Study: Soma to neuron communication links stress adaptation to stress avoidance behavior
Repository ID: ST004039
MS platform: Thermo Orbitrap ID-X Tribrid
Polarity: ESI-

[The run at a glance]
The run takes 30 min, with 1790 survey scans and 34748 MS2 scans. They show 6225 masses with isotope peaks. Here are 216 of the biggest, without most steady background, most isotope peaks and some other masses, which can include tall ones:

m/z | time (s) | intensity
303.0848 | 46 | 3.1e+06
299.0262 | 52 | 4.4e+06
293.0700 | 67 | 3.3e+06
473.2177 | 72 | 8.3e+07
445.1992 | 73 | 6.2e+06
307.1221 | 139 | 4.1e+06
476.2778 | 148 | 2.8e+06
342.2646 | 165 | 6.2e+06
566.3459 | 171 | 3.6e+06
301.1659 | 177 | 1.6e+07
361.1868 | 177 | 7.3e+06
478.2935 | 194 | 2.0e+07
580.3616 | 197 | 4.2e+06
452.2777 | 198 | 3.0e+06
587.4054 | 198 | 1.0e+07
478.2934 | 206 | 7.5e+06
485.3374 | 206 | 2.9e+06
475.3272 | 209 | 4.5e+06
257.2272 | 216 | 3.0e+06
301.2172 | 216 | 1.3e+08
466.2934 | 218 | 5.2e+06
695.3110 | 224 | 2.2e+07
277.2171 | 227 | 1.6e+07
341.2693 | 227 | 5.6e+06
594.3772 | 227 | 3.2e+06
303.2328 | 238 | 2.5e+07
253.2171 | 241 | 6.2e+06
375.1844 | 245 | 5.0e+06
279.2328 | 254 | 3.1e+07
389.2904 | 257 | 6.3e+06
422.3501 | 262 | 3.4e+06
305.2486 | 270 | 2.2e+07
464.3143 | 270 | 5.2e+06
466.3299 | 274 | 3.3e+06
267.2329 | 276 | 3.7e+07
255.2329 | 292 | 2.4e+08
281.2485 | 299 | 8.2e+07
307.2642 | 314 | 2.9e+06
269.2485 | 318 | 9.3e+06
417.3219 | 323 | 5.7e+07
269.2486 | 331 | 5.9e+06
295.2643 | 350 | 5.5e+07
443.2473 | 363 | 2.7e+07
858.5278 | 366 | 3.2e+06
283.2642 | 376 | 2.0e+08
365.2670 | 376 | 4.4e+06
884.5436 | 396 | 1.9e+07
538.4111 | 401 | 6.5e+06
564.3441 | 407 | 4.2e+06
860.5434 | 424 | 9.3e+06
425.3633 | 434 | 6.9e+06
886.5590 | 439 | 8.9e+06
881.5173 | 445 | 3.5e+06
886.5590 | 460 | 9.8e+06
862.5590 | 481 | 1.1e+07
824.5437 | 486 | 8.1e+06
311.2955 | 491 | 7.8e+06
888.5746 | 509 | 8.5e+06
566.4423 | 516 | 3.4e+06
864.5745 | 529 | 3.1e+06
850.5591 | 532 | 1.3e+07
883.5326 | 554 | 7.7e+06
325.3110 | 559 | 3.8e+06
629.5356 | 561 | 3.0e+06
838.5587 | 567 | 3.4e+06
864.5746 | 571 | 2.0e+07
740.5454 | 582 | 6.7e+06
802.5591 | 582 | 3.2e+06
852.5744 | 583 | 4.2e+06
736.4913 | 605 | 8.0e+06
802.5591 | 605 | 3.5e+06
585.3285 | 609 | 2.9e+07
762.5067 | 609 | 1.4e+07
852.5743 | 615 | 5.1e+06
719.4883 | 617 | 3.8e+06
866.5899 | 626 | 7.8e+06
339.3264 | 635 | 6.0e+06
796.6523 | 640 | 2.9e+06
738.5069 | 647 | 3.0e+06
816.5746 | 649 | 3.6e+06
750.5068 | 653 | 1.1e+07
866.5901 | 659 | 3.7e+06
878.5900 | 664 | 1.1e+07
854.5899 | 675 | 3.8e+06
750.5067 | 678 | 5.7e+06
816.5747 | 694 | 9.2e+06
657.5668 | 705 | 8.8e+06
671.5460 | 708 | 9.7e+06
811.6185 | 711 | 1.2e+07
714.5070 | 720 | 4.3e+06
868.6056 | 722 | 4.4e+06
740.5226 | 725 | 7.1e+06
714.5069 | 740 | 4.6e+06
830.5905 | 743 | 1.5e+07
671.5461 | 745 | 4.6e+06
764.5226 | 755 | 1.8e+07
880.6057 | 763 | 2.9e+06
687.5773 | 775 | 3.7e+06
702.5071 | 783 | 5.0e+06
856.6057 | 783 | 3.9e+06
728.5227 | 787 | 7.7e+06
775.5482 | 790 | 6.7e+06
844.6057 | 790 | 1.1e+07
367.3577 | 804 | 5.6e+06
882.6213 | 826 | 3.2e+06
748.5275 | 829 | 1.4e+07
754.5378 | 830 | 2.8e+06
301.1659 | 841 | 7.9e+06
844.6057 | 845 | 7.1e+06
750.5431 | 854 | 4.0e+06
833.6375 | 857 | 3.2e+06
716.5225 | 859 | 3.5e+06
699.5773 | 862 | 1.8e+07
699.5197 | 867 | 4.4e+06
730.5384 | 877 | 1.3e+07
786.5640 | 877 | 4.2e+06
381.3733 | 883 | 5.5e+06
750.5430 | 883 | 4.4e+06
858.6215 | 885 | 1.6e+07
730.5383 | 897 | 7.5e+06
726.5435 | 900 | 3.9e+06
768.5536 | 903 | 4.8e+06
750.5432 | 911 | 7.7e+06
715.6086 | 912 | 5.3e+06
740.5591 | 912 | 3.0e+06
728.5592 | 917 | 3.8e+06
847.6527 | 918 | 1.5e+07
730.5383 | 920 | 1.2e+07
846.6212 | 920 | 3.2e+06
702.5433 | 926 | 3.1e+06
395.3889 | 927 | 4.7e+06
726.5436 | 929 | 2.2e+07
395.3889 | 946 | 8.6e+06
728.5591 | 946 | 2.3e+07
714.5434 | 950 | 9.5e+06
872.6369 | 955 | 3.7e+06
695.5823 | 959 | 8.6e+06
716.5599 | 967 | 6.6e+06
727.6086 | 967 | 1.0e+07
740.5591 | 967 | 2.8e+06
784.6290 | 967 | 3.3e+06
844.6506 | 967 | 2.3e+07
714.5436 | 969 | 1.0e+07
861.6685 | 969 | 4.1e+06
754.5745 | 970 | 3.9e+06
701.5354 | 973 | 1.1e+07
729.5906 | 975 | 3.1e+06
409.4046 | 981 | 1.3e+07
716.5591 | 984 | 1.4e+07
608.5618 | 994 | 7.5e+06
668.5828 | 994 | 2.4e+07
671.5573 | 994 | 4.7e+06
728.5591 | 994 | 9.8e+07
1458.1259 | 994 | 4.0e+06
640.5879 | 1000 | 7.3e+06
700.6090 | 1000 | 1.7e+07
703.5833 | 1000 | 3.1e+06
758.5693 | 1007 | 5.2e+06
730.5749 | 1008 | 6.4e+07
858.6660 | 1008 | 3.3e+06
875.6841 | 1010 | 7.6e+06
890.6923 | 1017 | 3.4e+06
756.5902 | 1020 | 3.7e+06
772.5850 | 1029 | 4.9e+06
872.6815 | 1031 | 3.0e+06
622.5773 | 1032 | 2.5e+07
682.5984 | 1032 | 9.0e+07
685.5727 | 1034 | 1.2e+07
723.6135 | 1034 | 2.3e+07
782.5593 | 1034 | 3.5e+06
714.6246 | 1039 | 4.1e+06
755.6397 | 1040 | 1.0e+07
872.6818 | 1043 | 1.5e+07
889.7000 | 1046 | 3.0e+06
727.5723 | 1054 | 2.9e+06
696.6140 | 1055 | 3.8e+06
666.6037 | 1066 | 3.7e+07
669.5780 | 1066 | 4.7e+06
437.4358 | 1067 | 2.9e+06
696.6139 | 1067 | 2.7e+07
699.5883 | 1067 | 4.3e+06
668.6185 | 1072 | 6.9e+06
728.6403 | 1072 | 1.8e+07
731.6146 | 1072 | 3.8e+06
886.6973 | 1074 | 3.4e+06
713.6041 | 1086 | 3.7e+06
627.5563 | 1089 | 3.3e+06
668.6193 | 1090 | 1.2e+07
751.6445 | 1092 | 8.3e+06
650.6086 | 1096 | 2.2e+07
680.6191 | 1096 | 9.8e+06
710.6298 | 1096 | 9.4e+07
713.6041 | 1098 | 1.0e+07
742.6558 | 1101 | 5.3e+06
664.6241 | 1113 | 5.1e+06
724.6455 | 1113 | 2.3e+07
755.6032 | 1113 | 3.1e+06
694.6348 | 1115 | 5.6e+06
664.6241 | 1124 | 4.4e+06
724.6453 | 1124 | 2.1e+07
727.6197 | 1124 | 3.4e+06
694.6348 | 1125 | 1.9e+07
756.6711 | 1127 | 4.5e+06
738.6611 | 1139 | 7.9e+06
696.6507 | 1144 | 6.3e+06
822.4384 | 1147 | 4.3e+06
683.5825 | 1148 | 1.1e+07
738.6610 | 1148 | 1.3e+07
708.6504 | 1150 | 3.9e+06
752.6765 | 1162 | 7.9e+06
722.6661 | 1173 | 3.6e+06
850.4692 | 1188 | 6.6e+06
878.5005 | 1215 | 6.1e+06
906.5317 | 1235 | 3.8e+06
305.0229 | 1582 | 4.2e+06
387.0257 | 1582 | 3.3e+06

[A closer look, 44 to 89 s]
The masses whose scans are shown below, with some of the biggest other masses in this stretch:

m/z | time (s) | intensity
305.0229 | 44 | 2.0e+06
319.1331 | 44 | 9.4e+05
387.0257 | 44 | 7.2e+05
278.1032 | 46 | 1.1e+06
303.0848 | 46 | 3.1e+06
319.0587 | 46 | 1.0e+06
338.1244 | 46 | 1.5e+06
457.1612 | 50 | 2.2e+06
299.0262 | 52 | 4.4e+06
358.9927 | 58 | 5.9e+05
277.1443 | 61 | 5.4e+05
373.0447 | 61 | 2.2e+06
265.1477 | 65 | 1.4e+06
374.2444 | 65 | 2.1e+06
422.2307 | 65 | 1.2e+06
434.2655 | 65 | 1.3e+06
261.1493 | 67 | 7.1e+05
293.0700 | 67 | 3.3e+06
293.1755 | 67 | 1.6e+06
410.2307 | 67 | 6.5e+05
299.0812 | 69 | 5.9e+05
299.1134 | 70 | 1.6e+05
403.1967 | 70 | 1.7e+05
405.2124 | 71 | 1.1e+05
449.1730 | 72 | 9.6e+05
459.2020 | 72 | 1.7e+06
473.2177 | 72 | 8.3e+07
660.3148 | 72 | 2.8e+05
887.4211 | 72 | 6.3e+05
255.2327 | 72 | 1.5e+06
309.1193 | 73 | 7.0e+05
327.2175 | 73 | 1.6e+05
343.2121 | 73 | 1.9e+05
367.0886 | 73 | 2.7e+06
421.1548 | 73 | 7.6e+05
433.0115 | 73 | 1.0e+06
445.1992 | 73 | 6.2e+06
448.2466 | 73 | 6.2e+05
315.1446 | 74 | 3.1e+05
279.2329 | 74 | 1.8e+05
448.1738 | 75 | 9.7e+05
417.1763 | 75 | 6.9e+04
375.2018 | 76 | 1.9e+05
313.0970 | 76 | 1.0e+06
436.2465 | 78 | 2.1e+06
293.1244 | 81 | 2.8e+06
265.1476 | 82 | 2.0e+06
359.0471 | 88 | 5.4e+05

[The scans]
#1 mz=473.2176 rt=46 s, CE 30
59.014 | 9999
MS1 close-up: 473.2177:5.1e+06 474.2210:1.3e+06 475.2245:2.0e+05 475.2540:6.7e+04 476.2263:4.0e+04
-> Tentative composition C26H33O8-. This scan alone may not settle the call.
Annotated peaks:
59.014 = C2H3O2-

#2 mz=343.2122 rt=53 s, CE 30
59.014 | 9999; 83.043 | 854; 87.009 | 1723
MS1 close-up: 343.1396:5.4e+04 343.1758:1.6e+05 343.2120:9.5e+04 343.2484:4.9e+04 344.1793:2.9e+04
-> Composition C18H31O6-; not identified further.
Annotated peaks:
87.009 = C3H3O3-
59.014 = C2H3O2-

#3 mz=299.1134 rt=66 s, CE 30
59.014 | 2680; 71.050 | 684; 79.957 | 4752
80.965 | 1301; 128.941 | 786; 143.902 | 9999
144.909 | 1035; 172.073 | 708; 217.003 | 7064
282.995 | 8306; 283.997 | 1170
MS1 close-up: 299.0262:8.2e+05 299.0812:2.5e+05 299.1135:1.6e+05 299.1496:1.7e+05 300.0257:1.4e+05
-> Tentative composition C14H19O7-. Another ion of the same compound would help confirm this. The spectrum may be mixed.

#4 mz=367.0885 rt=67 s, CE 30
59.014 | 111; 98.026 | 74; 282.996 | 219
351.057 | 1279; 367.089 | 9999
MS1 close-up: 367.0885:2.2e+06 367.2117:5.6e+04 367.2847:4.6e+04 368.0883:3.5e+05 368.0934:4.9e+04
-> Likely metal adduct ion.

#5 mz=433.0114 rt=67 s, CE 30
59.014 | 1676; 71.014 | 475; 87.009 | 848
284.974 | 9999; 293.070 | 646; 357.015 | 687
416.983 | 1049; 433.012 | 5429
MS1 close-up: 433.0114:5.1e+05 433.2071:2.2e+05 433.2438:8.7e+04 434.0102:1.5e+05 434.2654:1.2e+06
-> No confident match or formula.

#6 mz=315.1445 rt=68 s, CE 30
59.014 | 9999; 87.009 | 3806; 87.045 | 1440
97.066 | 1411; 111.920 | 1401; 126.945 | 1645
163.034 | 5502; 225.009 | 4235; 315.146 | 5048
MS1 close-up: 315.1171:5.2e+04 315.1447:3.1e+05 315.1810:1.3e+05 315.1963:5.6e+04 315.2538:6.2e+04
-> Composition C15H23O7-; not identified further. Another ion of the same compound would help confirm this.
Annotated peaks:
315.146 = C15H23O7- precursor
97.066 = C6H9O-
87.045 = C4H7O2-
87.009 = C3H3O3-
59.014 = C2H3O2-

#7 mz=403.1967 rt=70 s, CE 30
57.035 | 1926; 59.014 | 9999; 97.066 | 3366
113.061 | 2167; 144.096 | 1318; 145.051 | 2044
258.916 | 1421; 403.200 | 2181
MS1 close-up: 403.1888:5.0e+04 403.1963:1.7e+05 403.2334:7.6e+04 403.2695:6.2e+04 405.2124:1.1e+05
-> Composition C19H31O9-; not identified further.
Annotated peaks:
403.200 = C19H31O9- precursor
145.051 = C6H9O4-
113.061 = C6H9O2-
97.066 = C6H9O-
59.014 = C2H3O2-
57.035 = C3H5O-

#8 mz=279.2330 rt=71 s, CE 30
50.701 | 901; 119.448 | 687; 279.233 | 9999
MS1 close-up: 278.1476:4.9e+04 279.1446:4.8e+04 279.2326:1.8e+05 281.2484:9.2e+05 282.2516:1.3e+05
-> Tentative composition C18H31O2-. This scan alone may not settle the call.

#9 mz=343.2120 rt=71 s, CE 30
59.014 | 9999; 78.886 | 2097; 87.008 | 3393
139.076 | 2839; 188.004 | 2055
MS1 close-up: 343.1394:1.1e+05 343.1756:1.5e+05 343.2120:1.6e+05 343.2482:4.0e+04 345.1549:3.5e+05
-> Tentative composition C18H31O6-. The spectrum may be mixed.
Annotated peaks:
139.076 = C8H11O2-
87.008 = C3H3O3-
59.014 = C2H3O2-

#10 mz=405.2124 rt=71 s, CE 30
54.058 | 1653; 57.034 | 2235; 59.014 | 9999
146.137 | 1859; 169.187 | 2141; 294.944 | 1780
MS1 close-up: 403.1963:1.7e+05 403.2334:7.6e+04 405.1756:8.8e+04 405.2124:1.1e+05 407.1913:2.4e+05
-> Tentative composition C19H33O9-.
Annotated peaks:
59.014 = C2H3O2-
57.034 = C3H5O-

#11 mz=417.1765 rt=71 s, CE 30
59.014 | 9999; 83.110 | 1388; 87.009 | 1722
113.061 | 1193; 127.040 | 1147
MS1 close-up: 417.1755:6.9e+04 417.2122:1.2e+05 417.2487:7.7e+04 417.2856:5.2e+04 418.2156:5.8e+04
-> Composition C19H29O10-; not identified further. This scan alone may not settle the call. The spectrum may be mixed.
Annotated peaks:
127.040 = C6H7O3-
113.061 = C6H9O2-
87.009 = C3H3O3-
59.014 = C2H3O2-

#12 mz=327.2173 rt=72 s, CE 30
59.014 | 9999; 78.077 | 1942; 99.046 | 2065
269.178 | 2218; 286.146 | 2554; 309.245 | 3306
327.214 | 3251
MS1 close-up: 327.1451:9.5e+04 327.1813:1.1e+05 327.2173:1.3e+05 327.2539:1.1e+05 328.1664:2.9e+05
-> Composition C18H31O5-; not identified further. This scan alone may not settle the call. The spectrum may be mixed.
Annotated peaks:
327.214 = C18H31O5- precursor
99.046 = C5H7O2-
59.014 = C2H3O2-

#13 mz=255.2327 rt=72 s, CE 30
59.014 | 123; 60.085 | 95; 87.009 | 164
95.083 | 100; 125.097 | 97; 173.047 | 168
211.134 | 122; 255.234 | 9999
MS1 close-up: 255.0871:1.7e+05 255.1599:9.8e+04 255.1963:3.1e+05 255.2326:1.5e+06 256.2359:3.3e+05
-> Tentative composition C16H31O2-. This scan alone may not settle the call.

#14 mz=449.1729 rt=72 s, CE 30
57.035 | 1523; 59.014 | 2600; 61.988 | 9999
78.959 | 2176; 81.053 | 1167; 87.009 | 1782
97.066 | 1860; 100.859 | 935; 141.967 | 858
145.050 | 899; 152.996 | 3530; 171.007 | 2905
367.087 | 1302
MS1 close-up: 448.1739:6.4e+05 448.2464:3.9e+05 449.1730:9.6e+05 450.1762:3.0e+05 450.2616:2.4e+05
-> This mass peaks at the same time as that of scan 1, and together they fit one molecule, C24H30O6, as [M+CH3COO]- there and [M+Cl]- here. So this ion is probably C24H30ClO6-.
Annotated peaks:
171.007 = C4H8ClO5-
152.996 = C4H6ClO4-
145.050 = C6H9O4-
97.066 = C6H9O-
87.009 = C3H3O3-
78.959 = CClO2-
59.014 = C2H3O2-
57.035 = C3H5O-

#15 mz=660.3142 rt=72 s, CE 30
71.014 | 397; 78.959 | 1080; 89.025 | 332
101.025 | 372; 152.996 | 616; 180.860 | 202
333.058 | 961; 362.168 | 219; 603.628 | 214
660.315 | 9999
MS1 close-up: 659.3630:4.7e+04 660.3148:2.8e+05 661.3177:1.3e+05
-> Ranked ion formulas (unconfirmed): C31H51NO12P-, score 0.86. Top candidate: [M-H]- of C31H52NO12P. Under C31H51NO12P-: assigned product ions: 152.996 C3H6O5P-, 101.025 C4H5O3-, 89.025 C3H5O3-, 78.959 O3P-, 71.014 C3H3O2-.

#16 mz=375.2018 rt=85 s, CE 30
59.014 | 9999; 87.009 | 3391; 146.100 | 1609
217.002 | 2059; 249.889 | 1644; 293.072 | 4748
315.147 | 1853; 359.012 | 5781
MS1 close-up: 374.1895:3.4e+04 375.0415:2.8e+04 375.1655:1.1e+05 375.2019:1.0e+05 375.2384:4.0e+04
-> Composition C18H31O8-; not identified further. This scan alone may not settle the call. The spectrum may be mixed.

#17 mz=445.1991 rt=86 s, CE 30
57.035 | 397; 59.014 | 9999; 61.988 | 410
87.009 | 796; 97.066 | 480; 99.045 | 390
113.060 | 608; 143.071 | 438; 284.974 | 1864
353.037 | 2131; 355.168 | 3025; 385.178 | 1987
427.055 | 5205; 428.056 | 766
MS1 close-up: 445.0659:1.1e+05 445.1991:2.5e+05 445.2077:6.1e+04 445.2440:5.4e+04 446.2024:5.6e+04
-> Unassigned. The spectrum may be mixed.

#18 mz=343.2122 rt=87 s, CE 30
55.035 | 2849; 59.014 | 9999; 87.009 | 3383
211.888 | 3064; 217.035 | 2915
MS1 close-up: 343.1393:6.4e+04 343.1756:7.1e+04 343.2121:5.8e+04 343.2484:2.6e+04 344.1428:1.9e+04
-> Composition C18H31O6-; not identified further.
Annotated peaks:
87.009 = C3H3O3-
59.014 = C2H3O2-

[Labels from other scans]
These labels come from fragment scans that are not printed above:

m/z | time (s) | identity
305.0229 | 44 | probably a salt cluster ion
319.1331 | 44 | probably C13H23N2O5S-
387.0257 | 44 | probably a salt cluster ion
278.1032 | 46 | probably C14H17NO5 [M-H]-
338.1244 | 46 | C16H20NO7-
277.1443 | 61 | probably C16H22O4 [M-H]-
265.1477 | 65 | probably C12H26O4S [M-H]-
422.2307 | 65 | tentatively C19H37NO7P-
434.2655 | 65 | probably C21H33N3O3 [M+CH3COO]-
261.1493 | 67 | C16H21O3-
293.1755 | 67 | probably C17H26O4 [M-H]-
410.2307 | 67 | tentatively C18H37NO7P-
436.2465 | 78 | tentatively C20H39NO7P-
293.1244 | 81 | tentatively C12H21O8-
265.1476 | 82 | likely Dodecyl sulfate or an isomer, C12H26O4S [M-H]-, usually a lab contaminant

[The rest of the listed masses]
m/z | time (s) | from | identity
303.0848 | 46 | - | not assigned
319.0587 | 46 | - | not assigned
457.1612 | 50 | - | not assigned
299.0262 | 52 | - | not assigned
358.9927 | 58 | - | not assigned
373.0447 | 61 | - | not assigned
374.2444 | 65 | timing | probably [M-H]- of the molecule that gives 434.2655 (C21H33N3O3)
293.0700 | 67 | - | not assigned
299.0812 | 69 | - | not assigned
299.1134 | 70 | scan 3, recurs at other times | tentatively C14H19O7- (the spectrum may be mixed) (perhaps background, or a peak's tail)
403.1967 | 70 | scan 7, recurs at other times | C19H31O9- (perhaps background, or a peak's tail)
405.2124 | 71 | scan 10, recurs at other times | tentatively C19H33O9- (perhaps background, or a peak's tail)
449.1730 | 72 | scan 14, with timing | probably [M+Cl]- of the molecule that gives 473.2177 (tentatively C24H30O6)
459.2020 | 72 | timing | probably [M+HCOO]- of the molecule that gives 473.2177 (tentatively C24H30O6)
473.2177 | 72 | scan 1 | tentatively C26H33O8-, which with 459.2020 and 449.1730 fits [M+CH3COO]- of C24H30O6
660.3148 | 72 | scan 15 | not assigned
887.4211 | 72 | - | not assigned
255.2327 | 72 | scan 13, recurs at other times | tentatively C16H31O2- (perhaps background, or a peak's tail)
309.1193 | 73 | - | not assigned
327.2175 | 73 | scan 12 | probably C18H31O5- (the spectrum may be mixed)
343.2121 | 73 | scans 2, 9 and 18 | C18H31O6-
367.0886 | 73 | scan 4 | probably a metal adduct ion
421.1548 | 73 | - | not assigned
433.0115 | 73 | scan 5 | not assigned
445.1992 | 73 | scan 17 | not assigned
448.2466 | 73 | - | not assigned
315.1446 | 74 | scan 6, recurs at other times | probably C15H23O7- (perhaps background, or a peak's tail)
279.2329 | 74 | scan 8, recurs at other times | tentatively C18H31O2- (perhaps background, or a peak's tail)
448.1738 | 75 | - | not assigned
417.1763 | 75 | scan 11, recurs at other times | probably C19H29O10- (the spectrum may be mixed) (perhaps background, or a peak's tail)
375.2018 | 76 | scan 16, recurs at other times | probably C18H31O8- (the spectrum may be mixed) (perhaps background, or a peak's tail)
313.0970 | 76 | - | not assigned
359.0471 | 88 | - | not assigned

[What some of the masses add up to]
- At 65 s, 2 masses probably come from one molecule, C21H33N3O3: 434.2655 [M+CH3COO]- and 374.2444 [M-H]-.
- At 72 s, 3 masses probably come from one molecule, C24H30O6: 473.2177 [M+CH3COO]-, 459.2020 [M+HCOO]- and 449.1730 [M+Cl]-.